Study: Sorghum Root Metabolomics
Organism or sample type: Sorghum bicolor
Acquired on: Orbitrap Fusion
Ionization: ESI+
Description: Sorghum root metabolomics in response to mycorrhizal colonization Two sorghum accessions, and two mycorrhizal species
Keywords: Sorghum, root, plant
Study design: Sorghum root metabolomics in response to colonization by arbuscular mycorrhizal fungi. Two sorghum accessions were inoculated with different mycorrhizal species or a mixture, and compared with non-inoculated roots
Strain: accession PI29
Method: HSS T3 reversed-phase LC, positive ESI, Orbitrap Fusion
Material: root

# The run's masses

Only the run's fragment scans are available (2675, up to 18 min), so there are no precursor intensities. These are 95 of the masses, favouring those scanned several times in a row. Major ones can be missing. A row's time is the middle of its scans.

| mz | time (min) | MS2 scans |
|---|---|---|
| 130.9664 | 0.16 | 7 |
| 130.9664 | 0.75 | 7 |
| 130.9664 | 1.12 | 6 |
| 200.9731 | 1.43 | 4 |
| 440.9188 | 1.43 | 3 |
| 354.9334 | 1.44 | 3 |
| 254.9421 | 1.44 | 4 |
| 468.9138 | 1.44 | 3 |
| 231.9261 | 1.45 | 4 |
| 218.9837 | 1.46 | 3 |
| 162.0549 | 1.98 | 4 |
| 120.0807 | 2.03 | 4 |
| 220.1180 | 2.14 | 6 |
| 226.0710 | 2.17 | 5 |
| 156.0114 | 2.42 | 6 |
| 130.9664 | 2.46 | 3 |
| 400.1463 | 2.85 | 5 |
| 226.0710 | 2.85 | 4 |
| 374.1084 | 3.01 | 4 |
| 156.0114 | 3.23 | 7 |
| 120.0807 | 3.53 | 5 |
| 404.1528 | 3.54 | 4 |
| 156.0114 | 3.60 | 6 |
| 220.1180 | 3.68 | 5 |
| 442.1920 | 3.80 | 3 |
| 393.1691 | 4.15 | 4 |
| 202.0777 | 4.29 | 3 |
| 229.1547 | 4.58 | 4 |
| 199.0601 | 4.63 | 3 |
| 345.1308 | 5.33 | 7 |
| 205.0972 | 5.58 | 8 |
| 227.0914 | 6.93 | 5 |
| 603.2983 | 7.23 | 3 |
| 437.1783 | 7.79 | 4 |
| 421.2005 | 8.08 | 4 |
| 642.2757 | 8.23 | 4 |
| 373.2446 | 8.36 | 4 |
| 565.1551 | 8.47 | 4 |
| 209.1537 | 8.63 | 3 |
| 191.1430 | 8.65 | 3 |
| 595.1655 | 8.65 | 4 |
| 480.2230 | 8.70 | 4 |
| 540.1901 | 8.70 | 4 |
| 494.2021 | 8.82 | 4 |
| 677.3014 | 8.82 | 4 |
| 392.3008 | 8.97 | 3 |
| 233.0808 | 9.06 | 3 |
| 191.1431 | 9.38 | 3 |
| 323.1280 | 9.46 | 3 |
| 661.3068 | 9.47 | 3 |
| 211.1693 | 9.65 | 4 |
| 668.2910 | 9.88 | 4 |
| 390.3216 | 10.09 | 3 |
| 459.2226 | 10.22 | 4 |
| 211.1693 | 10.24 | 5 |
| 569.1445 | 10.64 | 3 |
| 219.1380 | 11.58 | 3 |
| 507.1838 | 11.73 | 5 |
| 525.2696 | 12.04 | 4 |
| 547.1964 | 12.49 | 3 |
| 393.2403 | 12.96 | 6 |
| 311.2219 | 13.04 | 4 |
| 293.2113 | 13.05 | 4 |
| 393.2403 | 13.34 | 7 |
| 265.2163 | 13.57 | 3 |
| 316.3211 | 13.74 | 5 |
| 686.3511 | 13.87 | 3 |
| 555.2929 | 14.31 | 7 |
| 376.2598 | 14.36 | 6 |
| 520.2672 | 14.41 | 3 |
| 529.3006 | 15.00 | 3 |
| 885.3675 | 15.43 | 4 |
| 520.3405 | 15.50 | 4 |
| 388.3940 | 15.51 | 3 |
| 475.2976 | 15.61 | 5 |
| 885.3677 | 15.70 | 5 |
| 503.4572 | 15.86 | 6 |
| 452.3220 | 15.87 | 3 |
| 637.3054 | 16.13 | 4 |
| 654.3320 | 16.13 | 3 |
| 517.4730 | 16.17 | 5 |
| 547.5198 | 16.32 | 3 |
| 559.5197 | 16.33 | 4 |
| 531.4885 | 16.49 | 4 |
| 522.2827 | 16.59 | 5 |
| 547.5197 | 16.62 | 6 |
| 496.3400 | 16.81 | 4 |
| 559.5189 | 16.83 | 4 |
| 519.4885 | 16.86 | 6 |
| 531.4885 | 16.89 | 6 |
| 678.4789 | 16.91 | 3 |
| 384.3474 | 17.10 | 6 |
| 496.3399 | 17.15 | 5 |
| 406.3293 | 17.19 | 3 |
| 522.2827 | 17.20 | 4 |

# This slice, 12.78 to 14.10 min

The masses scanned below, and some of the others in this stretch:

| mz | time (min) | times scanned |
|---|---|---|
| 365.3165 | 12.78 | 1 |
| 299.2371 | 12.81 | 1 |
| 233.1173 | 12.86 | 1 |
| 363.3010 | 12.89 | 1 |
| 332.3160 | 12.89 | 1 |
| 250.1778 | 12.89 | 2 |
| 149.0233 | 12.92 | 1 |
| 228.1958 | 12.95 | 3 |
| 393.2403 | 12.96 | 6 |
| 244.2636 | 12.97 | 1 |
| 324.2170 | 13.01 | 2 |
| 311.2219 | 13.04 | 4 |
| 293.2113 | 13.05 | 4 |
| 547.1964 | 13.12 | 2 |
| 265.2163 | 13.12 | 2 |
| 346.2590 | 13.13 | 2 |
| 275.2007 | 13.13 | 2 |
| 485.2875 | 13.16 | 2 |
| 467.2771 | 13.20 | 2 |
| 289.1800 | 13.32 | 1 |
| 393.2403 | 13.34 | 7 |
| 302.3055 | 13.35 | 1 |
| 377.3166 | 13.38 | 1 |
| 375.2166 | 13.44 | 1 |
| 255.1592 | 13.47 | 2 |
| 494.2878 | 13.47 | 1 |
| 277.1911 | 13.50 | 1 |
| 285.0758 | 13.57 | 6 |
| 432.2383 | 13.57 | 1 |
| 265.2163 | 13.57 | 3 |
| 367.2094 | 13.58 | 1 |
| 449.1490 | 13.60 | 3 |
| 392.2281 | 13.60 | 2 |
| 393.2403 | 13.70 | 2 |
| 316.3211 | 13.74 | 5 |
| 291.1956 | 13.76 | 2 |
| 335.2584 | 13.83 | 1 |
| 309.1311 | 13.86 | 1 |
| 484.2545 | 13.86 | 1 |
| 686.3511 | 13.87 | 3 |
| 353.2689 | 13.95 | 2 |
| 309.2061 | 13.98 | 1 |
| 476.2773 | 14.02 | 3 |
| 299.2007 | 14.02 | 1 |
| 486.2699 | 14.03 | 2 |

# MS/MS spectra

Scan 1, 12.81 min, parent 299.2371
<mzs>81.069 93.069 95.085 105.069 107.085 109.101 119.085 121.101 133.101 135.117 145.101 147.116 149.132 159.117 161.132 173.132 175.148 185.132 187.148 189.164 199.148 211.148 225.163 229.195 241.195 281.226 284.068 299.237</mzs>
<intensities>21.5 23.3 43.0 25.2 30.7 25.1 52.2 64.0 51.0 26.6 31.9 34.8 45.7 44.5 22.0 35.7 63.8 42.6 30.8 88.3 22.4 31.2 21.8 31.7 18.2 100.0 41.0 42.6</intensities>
The ion is C21H31O+. (p = 1.00). Class: Steroids and steroid derivatives.
Peaks:
m/z 81.069 C6H9+
m/z 93.069 C7H9+
m/z 95.085 C7H11+
m/z 105.069 C8H9+
m/z 107.085 C8H11+
m/z 109.101 C8H13+
m/z 119.085 C9H11+
m/z 121.101 C9H13+
m/z 133.101 C10H13+
m/z 135.117 C10H15+
m/z 145.101 C11H13+
m/z 147.116 C11H15+
m/z 149.132 C11H17+
m/z 159.117 C12H15+
m/z 161.132 C12H17+
m/z 173.132 C13H17+
m/z 175.148 C13H19+
m/z 185.132 C14H17+
m/z 187.148 C14H19+
m/z 189.164 C14H21+
m/z 199.148 C15H19+
m/z 211.148 C16H19+ (loss of C5H12O)
m/z 225.163 C17H21+ (loss of C4H10O)
m/z 229.195 C17H25+ (loss of C4H6O)
m/z 241.195 C18H25+ (loss of C3H6O)
m/z 281.226 C21H29+ (loss of H2O)
m/z 299.237 C21H31O+ (precursor)

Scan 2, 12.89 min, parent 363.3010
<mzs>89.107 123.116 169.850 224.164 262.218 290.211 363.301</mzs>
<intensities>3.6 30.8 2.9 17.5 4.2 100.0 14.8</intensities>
C22H39N2O2+; most likely C22H38N2O2 as [M+H]+. No structure assigned. (p = 0.97).
Peaks:
m/z 123.116 C9H15+
m/z 224.164 C13H22NO2+
m/z 290.211 C18H28NO2+ (loss of C4H11N)
m/z 363.301 C22H39N2O2+ (precursor)

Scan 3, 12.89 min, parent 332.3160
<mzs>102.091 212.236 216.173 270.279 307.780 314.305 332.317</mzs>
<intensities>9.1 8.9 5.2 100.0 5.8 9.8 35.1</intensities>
C19H42NO3+; most likely C19H41NO3 as [M+H]+. No structure assigned. (p = 0.82).
Peaks:
m/z 102.091 C5H12NO+
m/z 212.236 C14H30N+
m/z 270.279 C17H36NO+ (loss of C2H6O2)
m/z 332.317 C19H42NO3+ (precursor)
Structure candidates for C19H41NO3 [M+H]+, most likely first:
16% CCCCCCCCCCCCCN(CCO)CCOCCO (in silico)
84% not listed

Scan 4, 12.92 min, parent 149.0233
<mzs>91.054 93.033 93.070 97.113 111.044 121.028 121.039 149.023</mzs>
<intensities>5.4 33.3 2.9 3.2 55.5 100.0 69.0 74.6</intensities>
The ion is C8H5O3+. (p = 1.00).
Peaks:
m/z 93.033 C6H5O+ (loss of C2O2)
m/z 121.028 C7H5O2+ (loss of CO)
m/z 149.023 C8H5O3+ (precursor)

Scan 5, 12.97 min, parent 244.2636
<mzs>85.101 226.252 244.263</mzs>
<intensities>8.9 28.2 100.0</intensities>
C15H34NO+; most likely C15H33NO as [M+H]+. No structure assigned. (p = 0.95).
Peaks:
m/z 85.101 C6H13+
m/z 226.252 C15H32N+ (loss of H2O)
m/z 244.263 C15H34NO+ (precursor)
Structure candidates for C15H33NO [M+H]+, most likely first:
23% 2-(tridecan-2-ylamino)ethanol, CCCCCCCCCCCC(C)NCCO
10% oxido(pentadecyl)azanium, CCCCCCCCCCCCCCC[NH2+][O-]
67% not listed

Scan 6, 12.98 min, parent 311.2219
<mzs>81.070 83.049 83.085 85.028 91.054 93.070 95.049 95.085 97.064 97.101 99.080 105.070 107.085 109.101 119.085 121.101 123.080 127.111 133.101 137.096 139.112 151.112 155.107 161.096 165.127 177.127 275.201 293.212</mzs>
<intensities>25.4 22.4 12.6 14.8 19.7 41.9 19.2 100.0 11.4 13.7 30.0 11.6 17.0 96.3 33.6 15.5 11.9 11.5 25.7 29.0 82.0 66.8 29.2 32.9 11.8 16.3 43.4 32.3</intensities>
The ion is C18H31O4+. (p = 1.00).
Peaks:
m/z 81.070 C6H9+
m/z 83.049 C5H7O+
m/z 83.085 C6H11+
m/z 85.028 C4H5O2+
m/z 91.054 C7H7+
m/z 93.070 C7H9+
m/z 95.049 C6H7O+
m/z 95.085 C7H11+
m/z 97.064 C6H9O+
m/z 97.101 C7H13+
m/z 99.080 C6H11O+
m/z 105.070 C8H9+
m/z 107.085 C8H11+
m/z 109.101 C8H13+
m/z 119.085 C9H11+
m/z 121.101 C9H13+
m/z 123.080 C8H11O+
m/z 127.111 C8H15O+
m/z 133.101 C10H13+
m/z 137.096 C9H13O+
m/z 139.112 C9H15O+
m/z 151.112 C10H15O+
m/z 155.107 C9H15O2+
m/z 161.096 C11H13O+
m/z 165.127 C11H17O+
m/z 177.127 C12H17O+

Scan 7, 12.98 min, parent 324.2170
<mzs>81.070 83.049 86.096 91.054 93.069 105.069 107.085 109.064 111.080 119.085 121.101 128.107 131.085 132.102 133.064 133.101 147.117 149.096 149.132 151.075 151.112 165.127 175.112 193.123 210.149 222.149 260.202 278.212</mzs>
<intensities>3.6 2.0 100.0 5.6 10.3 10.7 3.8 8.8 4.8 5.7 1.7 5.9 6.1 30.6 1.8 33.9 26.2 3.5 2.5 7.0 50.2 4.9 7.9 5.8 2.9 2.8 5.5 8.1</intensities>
[M+H]+ of JA-L-Ile (C18H29NO4); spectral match. CCC=CCC1C(=O)CCC1CC(=O)NC(C(=O)O)C(C)CC Isomers are not excluded. Compound class: Carboxylic acids and derivatives.
Peaks:
m/z 81.070 C6H9+
m/z 83.049 C5H7O+
m/z 86.096 C5H12N+
m/z 91.054 C7H7+
m/z 93.069 C7H9+
m/z 105.069 C8H9+
m/z 107.085 C8H11+
m/z 109.064 C7H9O+
m/z 111.080 C7H11O+
m/z 119.085 C9H11+
m/z 121.101 C9H13+
m/z 128.107 C7H14NO+
m/z 131.085 C10H11+
m/z 132.102 C6H14NO2+
m/z 133.101 C10H13+
m/z 147.117 C11H15+
m/z 149.096 C10H13O+
m/z 151.112 C10H15O+
m/z 165.127 C11H17O+
m/z 175.112 C12H15O+
m/z 193.123 C12H17O2+
m/z 210.149 C12H20NO2+

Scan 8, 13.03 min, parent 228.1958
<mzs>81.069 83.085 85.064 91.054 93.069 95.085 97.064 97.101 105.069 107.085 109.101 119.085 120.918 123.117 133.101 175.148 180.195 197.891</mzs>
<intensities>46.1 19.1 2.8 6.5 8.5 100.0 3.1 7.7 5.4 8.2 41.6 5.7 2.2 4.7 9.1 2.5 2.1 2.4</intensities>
The ion is C13H26NO2+. (p = 1.00).
Peaks:
m/z 81.069 C6H9+
m/z 83.085 C6H11+
m/z 91.054 C7H7+
m/z 93.069 C7H9+
m/z 95.085 C7H11+
m/z 97.101 C7H13+
m/z 105.069 C8H9+
m/z 107.085 C8H11+
m/z 109.101 C8H13+
m/z 119.085 C9H11+
m/z 123.117 C9H15+
m/z 133.101 C10H13+

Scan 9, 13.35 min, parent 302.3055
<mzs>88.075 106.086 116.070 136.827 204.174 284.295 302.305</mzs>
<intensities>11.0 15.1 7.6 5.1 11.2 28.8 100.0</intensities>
The ion is C18H40NO2+. (p = 1.00).
Peaks:
m/z 284.295 C18H38NO+ (loss of H2O)
m/z 302.305 C18H40NO2+ (precursor)

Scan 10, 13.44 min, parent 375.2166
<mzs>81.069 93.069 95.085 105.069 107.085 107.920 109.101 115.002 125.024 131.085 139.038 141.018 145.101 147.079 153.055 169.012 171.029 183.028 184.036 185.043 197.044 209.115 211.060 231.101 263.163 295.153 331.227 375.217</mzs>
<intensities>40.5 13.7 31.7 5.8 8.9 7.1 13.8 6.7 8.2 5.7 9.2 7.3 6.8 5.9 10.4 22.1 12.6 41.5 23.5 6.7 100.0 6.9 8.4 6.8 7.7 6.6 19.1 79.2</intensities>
The ion is C22H31O5+. (p = 0.99).
Peaks:
m/z 81.069 C6H9+
m/z 93.069 C7H9+
m/z 95.085 C7H11+
m/z 105.069 C8H9+
m/z 107.085 C8H11+
m/z 109.101 C8H13+
m/z 115.002 C4H3O4+
m/z 125.024 C6H5O3+
m/z 131.085 C10H11+
m/z 139.038 C7H7O3+
m/z 141.018 C6H5O4+
m/z 145.101 C11H13+
m/z 147.079 C10H11O+
m/z 153.055 C8H9O3+
m/z 169.012 C7H5O5+
m/z 171.029 C7H7O5+
m/z 183.028 C8H7O5+
m/z 184.036 C8H8O5+•
m/z 185.043 C8H9O5+
m/z 197.044 C9H9O5+
m/z 211.060 C10H11O5+
m/z 231.101 C14H15O3+
m/z 263.163 C16H23O3+
m/z 295.153 C16H23O5+ (loss of C6H8)
m/z 375.217 C22H31O5+ (precursor)

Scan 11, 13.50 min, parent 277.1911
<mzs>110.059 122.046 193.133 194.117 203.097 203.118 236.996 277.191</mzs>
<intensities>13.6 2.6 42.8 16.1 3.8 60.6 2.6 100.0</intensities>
C16H25N2O2+; most likely C16H24N2O2 as [M+H]+. No structure assigned. (p = 0.98).
Peaks:
m/z 110.059 C6H8NO+
m/z 193.133 C11H17N2O+ (loss of C5H8O)
m/z 194.117 C11H16NO2+ (loss of C5H9N)
m/z 203.118 C12H15N2O+ (loss of C4H10O)
m/z 277.191 C16H25N2O2+ (precursor)
Structure candidates for C16H24N2O2 [M+H]+, most likely first:
21% CC(C)(C)C(=O)Nc1cccc(NC(=O)C(C)(C)C)c1
9% CC(C)(C)C(=O)Nc1ccc(NC(=O)C(C)(C)C)cc1
70% not listed

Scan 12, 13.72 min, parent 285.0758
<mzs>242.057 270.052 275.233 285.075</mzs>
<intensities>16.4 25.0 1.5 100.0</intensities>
C16H13O5+; most likely C16H12O5 as [M+H]+. No structure assigned. (p = 0.73).
Peaks:
m/z 242.057 C14H10O4+•
m/z 270.052 C15H10O5+•
m/z 285.075 C16H13O5+ (precursor)
Structure candidates, most likely first:
13% 2-(3-hydroxy-4-methoxyphenyl)chromenylium-5,7-diol, COc1ccc(-c2ccc3c(O)cc(O)cc3[o+]2)cc1O as [M]+
5% biochanin A, COc1ccc(-c2coc3cc(O)cc(O)c3c2=O)cc1 as [M+H]+
5% Acacetin, COc1ccc(-c2cc(=O)c3c(O)cc(O)cc3o2)cc1 as [M+H]+
77% not listed

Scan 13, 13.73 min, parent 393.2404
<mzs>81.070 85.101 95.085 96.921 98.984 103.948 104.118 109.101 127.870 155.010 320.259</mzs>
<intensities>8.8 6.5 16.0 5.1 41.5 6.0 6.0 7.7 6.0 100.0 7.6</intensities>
The ion is C19H38O6P+. (p = 0.99). Class: Glycerophospholipids.
Peaks:
m/z 81.070 C6H9+
m/z 85.101 C6H13+
m/z 95.085 C7H11+
m/z 98.984 H4O4P+
m/z 109.101 C8H13+
m/z 155.010 C3H8O5P+

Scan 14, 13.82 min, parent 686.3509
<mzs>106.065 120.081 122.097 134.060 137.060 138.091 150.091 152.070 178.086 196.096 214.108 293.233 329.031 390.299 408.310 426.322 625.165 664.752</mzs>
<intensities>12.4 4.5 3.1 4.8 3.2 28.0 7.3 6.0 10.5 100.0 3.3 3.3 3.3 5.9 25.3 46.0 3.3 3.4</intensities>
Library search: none. No formula scored well. By mass alone: 152.070 C8H10NO2+, 150.091 C9H12NO+, 138.091 C8H12NO+, 106.065 C7H8N+.

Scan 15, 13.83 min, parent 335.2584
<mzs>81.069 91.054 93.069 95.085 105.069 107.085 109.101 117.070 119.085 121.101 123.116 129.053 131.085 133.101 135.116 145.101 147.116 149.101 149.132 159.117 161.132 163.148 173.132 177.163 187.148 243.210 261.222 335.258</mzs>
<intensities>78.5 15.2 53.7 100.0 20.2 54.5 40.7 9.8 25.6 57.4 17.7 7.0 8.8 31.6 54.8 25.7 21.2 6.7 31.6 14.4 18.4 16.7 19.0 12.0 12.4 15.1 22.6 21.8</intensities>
The ion is C21H35O3+. (p = 1.00).
Peaks:
m/z 81.069 C6H9+
m/z 91.054 C7H7+
m/z 93.069 C7H9+
m/z 95.085 C7H11+
m/z 105.069 C8H9+
m/z 107.085 C8H11+
m/z 109.101 C8H13+
m/z 117.070 C9H9+
m/z 119.085 C9H11+
m/z 121.101 C9H13+
m/z 123.116 C9H15+
m/z 131.085 C10H11+
m/z 133.101 C10H13+
m/z 135.116 C10H15+
m/z 145.101 C11H13+
m/z 147.116 C11H15+
m/z 149.132 C11H17+
m/z 159.117 C12H15+
m/z 161.132 C12H17+
m/z 163.148 C12H19+
m/z 173.132 C13H17+
m/z 177.163 C13H21+
m/z 187.148 C14H19+
m/z 243.210 C18H27+ (loss of C3H8O3)
m/z 335.258 C21H35O3+ (precursor)

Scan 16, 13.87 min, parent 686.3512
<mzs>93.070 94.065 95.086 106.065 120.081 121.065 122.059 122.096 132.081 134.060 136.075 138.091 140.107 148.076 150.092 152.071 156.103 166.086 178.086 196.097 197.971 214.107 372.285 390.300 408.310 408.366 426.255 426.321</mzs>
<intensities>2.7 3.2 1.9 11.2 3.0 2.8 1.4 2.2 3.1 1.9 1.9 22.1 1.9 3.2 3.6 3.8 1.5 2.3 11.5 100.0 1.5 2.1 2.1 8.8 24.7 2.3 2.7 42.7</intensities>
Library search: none. No formula scored well. By mass alone: 138.091 C8H12NO+, 106.065 C7H8N+.

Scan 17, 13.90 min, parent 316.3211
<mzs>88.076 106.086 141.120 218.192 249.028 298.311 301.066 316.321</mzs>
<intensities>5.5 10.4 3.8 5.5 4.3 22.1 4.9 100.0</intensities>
The ion is C19H42NO2+.

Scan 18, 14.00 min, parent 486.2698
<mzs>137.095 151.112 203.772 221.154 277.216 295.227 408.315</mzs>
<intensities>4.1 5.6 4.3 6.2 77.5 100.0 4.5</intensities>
C24H40NO9+; most likely C24H36O9 as [M+NH4]+. No structure assigned.

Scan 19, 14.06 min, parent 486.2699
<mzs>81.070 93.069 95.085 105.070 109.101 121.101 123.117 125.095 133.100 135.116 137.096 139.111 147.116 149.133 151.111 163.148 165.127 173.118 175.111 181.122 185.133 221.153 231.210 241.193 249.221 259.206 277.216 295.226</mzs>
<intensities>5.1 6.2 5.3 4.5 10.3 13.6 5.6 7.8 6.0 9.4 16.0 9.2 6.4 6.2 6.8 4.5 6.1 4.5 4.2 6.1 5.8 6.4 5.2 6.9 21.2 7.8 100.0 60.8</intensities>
Tentative composition C24H40NO9+. This scan alone may not settle the call. (p = 0.78).
Peaks:
m/z 81.070 C6H9+
m/z 93.069 C7H9+
m/z 95.085 C7H11+
m/z 105.070 C8H9+
m/z 109.101 C8H13+
m/z 121.101 C9H13+
m/z 123.117 C9H15+
m/z 125.095 C8H13O+
m/z 133.100 C10H13+
m/z 135.116 C10H15+
m/z 137.096 C9H13O+
m/z 139.111 C9H15O+
m/z 147.116 C11H15+
m/z 149.133 C11H17+
m/z 151.111 C10H15O+
m/z 163.148 C12H19+
m/z 165.127 C11H17O+
m/z 175.111 C12H15O+
m/z 181.122 C11H17O2+
m/z 185.133 C14H17+
m/z 221.153 C14H21O2+
m/z 231.210 C17H27+
m/z 249.221 C17H29O+
m/z 259.206 C18H27O+
m/z 277.216 C18H29O2+
m/z 295.226 C18H31O3+

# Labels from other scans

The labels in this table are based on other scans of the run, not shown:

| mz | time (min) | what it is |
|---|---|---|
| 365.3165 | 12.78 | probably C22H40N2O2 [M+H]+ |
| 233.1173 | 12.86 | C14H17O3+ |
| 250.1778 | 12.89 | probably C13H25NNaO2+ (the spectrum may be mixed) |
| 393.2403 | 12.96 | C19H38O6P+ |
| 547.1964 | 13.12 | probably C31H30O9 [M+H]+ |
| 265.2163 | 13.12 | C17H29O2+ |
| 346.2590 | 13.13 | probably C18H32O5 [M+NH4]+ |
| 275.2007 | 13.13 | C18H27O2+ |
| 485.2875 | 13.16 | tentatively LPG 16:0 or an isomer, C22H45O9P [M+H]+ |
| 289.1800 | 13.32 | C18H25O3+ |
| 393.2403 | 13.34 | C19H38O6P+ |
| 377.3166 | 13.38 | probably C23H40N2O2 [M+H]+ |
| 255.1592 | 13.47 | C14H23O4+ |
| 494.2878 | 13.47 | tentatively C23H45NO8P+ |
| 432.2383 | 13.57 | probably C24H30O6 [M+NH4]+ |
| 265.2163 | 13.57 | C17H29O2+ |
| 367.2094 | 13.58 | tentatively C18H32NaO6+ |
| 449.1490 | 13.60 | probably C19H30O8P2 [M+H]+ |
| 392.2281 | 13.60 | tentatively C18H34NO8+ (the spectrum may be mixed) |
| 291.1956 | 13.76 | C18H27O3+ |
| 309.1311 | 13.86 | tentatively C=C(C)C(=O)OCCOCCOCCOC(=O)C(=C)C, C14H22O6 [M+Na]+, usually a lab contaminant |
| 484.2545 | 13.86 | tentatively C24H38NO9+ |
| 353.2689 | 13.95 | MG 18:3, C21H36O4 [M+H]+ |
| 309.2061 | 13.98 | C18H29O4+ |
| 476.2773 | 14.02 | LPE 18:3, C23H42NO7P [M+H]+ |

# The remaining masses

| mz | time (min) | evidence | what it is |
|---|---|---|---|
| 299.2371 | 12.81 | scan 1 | C21H31O+ |
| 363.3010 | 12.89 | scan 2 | probably C22H38N2O2 [M+H]+ |
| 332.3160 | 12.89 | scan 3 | probably C19H41NO3 [M+H]+ |
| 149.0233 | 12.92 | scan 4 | C8H5O3+ |
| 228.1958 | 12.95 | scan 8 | C13H26NO2+ |
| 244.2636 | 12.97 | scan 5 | probably C15H33NO [M+H]+ |
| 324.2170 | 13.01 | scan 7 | putatively JA-L-Ile or an isomer, C18H29NO4 [M+H]+ |
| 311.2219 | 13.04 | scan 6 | C18H31O4+ |
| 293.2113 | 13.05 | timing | probably [M+H-2H2O]+ of the molecule that gives 346.2590 (C18H32O5) |
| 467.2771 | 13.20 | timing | probably [M+H-H2O]+ of the molecule that gives 485.2875 (tentatively LPG 16:0 or an isomer) |
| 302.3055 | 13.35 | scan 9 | C18H40NO2+ |
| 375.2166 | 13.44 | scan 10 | C22H31O5+ |
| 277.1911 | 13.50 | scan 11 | probably C16H24N2O2 [M+H]+ |
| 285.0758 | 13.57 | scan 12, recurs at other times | probably C16H12O5 [M+H]+ (perhaps background, or a peak's tail) |
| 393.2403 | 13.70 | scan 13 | C19H38O6P+ |
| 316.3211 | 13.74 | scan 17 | probably C19H42NO2+ |
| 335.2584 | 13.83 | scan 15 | C21H35O3+ |
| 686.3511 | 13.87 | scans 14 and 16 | not assigned |
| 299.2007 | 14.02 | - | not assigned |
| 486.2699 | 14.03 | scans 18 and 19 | probably C24H36O9 [M+NH4]+ |

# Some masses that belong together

- At 13.13 min, 2 masses probably come from one molecule, C18H32O5: 346.2590 [M+NH4]+ and 293.2113 [M+H-2H2O]+.
- At 13.16 min, 2 masses probably come from one molecule, tentatively LPG 16:0 or an isomer (C22H45O9P): 485.2875 [M+H]+ and 467.2771 [M+H-H2O]+.